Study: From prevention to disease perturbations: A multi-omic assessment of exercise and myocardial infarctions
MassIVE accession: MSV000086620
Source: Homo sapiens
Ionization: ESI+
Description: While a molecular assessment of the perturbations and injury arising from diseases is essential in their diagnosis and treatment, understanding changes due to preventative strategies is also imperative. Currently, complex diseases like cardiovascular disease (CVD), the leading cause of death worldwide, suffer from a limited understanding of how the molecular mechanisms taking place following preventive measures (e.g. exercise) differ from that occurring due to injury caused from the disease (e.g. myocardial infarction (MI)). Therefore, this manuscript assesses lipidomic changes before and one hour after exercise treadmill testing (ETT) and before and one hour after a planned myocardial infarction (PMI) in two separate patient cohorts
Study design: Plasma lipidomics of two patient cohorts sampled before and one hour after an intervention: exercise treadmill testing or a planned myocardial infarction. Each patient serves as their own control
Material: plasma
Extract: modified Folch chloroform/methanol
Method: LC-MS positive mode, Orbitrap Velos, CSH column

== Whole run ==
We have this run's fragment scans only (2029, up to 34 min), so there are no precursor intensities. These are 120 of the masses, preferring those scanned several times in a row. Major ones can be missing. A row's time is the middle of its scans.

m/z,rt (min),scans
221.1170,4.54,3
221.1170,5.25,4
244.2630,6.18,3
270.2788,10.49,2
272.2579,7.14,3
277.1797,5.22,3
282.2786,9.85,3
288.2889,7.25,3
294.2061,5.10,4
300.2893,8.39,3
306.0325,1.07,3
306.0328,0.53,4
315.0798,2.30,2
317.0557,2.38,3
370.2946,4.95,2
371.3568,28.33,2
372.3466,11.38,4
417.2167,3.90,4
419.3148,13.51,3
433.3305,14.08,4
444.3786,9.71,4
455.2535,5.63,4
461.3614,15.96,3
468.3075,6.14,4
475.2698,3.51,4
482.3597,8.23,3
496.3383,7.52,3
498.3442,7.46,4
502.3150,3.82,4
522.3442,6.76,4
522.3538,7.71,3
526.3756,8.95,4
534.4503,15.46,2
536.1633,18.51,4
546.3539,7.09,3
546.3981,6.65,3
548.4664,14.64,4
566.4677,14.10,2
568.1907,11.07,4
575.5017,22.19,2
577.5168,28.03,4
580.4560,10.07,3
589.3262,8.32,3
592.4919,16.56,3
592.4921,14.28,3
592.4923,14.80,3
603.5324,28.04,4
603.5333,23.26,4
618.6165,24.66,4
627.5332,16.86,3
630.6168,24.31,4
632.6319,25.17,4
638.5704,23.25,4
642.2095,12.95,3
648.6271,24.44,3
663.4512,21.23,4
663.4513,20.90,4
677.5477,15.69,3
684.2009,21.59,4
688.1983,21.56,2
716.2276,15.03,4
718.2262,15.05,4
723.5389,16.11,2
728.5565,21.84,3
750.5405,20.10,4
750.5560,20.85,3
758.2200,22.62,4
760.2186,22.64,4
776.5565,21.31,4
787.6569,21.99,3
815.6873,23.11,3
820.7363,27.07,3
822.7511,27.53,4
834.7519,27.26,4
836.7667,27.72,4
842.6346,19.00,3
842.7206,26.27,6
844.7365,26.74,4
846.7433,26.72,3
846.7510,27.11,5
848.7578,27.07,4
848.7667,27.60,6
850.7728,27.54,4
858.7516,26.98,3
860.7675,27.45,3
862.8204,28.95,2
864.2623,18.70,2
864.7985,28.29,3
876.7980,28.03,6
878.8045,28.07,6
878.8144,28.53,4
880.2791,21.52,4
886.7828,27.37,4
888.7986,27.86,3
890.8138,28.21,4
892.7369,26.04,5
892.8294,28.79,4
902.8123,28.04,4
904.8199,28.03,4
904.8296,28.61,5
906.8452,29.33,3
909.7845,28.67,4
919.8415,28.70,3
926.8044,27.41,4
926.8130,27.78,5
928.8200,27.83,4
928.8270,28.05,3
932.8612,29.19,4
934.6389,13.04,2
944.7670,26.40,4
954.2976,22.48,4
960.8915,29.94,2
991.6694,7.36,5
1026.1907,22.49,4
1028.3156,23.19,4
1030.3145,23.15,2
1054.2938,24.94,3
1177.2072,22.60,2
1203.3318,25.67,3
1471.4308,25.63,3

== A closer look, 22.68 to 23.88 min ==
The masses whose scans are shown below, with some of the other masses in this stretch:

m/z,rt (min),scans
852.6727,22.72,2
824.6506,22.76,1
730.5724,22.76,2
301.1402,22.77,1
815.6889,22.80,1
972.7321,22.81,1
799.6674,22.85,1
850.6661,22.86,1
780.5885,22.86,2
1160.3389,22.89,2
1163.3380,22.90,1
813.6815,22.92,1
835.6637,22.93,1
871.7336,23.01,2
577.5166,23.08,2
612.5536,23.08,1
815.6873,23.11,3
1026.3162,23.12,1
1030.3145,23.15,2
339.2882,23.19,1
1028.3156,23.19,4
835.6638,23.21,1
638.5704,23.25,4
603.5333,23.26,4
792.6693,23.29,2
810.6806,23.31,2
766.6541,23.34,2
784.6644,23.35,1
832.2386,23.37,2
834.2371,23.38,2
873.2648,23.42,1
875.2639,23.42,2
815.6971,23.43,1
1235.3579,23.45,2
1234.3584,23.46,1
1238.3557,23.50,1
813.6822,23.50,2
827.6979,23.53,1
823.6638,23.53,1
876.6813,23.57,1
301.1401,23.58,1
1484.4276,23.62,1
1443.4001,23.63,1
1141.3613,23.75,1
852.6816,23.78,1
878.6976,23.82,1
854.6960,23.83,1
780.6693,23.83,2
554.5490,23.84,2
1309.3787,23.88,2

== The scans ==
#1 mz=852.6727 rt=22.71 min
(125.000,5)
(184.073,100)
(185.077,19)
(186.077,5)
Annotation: Probably PC O-42:5, C50H92NO7P, as [M+H]+. What was isolated is the M+2 isotope of that ion.

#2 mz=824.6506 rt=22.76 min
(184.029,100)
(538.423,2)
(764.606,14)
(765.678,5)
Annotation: Ion formula probably C48H91NO7P+. A better scan would help confirm this.
Assigned peaks:
  764.606: C46H85O6P+•
  184.029: C8H9O3P+•

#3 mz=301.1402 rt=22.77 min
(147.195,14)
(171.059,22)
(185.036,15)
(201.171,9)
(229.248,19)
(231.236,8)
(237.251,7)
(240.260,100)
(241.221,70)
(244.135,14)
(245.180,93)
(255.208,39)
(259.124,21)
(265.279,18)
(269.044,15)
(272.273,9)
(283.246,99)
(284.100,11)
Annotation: Ion formula probably C16H22NaO4+. A better scan would help confirm this.

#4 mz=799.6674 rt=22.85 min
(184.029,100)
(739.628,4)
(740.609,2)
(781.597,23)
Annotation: Ion C46H92N2O6P+, likely [M+H]+ of C46H91N2O6P; structure open. A better scan would help confirm this.
Assigned peaks:
  184.029: C8H9O3P+•

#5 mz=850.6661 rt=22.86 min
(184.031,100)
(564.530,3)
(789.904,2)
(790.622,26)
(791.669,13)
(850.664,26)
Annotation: Probably PC O-42:5, C50H92NO7P, as [M+H]+. A better scan would help confirm this.
Assigned peaks:
  850.664: precursor
  791.669: C49H92O5P+ loss of CHNO2
  790.622: C48H87O6P+•

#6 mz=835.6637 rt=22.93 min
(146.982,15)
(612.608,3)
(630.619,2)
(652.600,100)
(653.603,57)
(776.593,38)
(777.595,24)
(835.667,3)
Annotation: [M+Na]+ of SM 42:2;O2, C47H93N2O6P.
Assigned peaks:
  835.667: precursor
  776.593: C44H84NNaO6P+ loss of C3H9N
  146.982: C2H5NaO4P+

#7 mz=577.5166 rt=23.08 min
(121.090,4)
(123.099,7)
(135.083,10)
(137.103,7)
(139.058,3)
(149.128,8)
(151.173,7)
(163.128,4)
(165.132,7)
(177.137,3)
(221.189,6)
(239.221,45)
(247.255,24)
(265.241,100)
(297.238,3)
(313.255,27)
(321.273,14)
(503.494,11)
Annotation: Ion formula probably C37H69O4+. Much of the strong signal is not assigned to this ion.

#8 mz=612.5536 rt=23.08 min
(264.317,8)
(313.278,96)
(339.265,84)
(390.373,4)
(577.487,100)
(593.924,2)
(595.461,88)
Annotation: Ion formula probably C37H74NO5+. Much of the strong signal is not assigned to this ion.

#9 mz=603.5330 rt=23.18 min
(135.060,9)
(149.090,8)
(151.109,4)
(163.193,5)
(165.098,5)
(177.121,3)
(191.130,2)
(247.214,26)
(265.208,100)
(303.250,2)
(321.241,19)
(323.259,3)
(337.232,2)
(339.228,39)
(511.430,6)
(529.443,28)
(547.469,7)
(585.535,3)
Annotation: Composition C39H71O4+; not identified further. A better scan would help confirm this. Much of the strong signal is not assigned to this ion.

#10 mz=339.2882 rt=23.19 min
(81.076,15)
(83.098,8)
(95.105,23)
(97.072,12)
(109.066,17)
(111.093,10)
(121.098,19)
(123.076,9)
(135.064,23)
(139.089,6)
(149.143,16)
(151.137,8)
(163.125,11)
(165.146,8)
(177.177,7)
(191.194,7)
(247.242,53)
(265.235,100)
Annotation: Ion formula probably C21H39O3+. Much of the strong signal is not assigned to this ion.

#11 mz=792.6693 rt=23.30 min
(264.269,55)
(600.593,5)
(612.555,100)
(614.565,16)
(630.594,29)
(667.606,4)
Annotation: Ion formula probably C48H90NO7+.
Assigned peaks:
  614.565: C41H74O3+•
  612.555: C37H74NO5+
  600.593: C37H78NO4+
  264.269: C18H34N+

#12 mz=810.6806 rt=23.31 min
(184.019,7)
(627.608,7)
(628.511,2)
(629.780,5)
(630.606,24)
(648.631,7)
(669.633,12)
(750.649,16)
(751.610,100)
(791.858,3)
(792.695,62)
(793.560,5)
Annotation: Ion formula probably C48H92NO8+. A better scan would help confirm this.

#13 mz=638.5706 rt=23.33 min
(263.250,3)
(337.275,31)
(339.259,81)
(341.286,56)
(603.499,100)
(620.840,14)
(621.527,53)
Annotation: Likely inorganic or metal-containing ion.

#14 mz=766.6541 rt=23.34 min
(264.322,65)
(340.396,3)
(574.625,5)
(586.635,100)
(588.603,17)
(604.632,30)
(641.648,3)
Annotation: Composition C46H88NO7+; not identified further. A better scan would help confirm this.

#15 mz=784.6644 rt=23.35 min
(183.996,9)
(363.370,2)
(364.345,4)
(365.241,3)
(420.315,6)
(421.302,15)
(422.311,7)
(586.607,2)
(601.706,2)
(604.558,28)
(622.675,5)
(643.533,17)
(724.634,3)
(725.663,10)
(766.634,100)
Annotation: Ion formula probably C46H90NO8+. A better scan would help confirm this.

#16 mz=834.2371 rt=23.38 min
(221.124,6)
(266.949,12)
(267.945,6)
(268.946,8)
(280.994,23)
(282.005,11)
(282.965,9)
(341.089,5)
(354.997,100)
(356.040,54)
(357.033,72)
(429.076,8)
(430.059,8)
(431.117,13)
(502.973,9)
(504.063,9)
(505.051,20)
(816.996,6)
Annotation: Likely siloxane background ion. A better scan would help confirm this.

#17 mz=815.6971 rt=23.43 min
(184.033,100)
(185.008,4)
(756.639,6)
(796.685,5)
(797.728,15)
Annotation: Ion formula probably C47H96N2O6P+.

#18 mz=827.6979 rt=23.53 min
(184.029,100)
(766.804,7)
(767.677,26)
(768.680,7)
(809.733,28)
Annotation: A weak lead: SM 43:2;O2, C48H95N2O6P, [M+H]+. A better scan would help confirm this.
Assigned peaks:
  767.677: C46H92N2O4P+ loss of C2H4O2
  184.029: C8H9O3P+•

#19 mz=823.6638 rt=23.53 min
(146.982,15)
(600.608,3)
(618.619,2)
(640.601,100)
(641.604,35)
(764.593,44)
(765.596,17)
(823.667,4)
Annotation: Ion C46H93N2NaO6P+, likely [M+Na]+ of C46H93N2O6P; structure open. Likely class: Sphingolipids.
Assigned peaks:
  823.667: precursor
  764.593: C43H84NNaO6P+ loss of C3H9N
  146.982: C2H5NaO4P+

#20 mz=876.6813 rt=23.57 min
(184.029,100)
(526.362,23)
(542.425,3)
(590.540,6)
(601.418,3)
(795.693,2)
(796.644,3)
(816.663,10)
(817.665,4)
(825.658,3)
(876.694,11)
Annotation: Ion formula probably C52H95NO7P+. A better scan would help confirm this.

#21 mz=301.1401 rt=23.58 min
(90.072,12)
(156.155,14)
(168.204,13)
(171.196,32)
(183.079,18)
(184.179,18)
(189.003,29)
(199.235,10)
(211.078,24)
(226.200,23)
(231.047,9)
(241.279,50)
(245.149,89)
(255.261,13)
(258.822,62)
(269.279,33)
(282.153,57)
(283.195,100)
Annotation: Ion formula probably C16H22NaO4+. A better scan would help confirm this.

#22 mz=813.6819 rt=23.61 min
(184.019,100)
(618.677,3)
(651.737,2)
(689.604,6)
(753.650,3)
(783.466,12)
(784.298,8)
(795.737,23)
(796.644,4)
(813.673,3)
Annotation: Ion formula probably C47H94N2O6P+. A better scan would help confirm this.

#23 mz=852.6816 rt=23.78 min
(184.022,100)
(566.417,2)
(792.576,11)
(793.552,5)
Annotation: Ion formula probably C50H95NO7P+. A better scan would help confirm this. Much of the strong signal is not assigned to this ion.

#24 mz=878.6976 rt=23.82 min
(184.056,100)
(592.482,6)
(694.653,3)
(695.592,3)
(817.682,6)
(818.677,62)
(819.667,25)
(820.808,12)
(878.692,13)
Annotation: Ion formula probably C52H97NO7P+. A better scan would help confirm this.

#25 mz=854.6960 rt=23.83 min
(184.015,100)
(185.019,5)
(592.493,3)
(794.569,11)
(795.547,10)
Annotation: Ion formula probably C50H97NO7P+.

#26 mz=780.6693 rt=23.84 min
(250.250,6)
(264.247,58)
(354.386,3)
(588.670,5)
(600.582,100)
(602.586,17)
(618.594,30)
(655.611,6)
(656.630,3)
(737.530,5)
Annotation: Ion C47H90NO7+, likely [M+H-H2O]+ of C47H91NO8; structure open. Likely class: Sphingolipids. A better scan would help confirm this.
Assigned peaks:
  600.582: C41H76O2+•

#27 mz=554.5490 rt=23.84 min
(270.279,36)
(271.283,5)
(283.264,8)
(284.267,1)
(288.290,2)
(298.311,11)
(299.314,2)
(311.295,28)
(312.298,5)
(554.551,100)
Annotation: Ion formula probably C35H72NO3+. A better scan would help confirm this.
Assigned peaks:
  554.551: precursor
  311.295: C20H39O2+
  298.311: C19H40NO+
  288.290: C17H38NO2+
  283.264: C18H35O2+
  270.279: C17H36NO+

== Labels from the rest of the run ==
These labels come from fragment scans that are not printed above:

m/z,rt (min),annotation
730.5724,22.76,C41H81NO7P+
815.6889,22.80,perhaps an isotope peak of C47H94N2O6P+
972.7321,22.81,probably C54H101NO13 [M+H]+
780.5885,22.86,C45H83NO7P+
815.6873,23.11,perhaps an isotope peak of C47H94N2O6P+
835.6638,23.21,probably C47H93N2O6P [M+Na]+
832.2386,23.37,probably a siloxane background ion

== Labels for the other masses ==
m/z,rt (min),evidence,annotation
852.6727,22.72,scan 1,perhaps an isotope peak of C50H93NO7P+
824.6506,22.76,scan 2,tentatively C48H91NO7P+
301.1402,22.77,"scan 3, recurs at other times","tentatively C16H22NaO4+ (perhaps background, or a peak's tail)"
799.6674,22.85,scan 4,probably C46H91N2O6P [M+H]+
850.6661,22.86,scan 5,"likely PC O-42:5, C50H92NO7P [M+H]+"
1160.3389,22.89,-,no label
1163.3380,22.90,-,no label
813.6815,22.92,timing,probably [M+H]+ of the molecule that gives 835.6637 (SM 42:2;O2)
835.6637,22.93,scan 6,"SM 42:2;O2, C47H93N2O6P [M+Na]+"
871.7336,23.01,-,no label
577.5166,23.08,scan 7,tentatively C37H69O4+ (the spectrum may be mixed)
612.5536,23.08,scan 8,tentatively C37H74NO5+ (the spectrum may be mixed)
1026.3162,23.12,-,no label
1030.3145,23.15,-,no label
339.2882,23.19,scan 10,tentatively C21H39O3+ (the spectrum may be mixed)
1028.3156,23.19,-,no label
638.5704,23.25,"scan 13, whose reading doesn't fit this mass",no label
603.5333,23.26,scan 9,probably C39H71O4+ (the spectrum may be mixed)
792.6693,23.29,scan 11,tentatively C48H90NO7+
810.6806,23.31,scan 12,tentatively C48H92NO8+
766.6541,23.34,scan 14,probably C46H88NO7+
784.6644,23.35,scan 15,tentatively C46H90NO8+
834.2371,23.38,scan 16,probably a siloxane background ion
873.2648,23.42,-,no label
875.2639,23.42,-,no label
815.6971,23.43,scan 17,tentatively C47H96N2O6P+
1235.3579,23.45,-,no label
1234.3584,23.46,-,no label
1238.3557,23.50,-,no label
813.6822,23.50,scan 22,tentatively C47H94N2O6P+
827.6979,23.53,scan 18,"tentatively SM 43:2;O2, C48H95N2O6P [M+H]+"
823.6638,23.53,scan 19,probably C46H93N2O6P [M+Na]+
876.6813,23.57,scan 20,tentatively C52H95NO7P+
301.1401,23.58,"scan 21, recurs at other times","tentatively C16H22NaO4+ (perhaps background, or a peak's tail)"
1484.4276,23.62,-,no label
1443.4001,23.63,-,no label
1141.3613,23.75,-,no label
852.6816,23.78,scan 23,tentatively C50H95NO7P+ (the spectrum may be mixed)
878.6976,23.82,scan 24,tentatively C52H97NO7P+
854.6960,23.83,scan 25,tentatively C50H97NO7P+
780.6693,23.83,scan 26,probably C47H91NO8 [M+H-H2O]+
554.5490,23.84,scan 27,tentatively C35H72NO3+
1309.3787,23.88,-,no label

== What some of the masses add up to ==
- At 22.93 min, 2 masses probably come from one molecule, SM 42:2;O2 (C47H93N2O6P): 835.6637 [M+Na]+ and 813.6815 [M+H]+.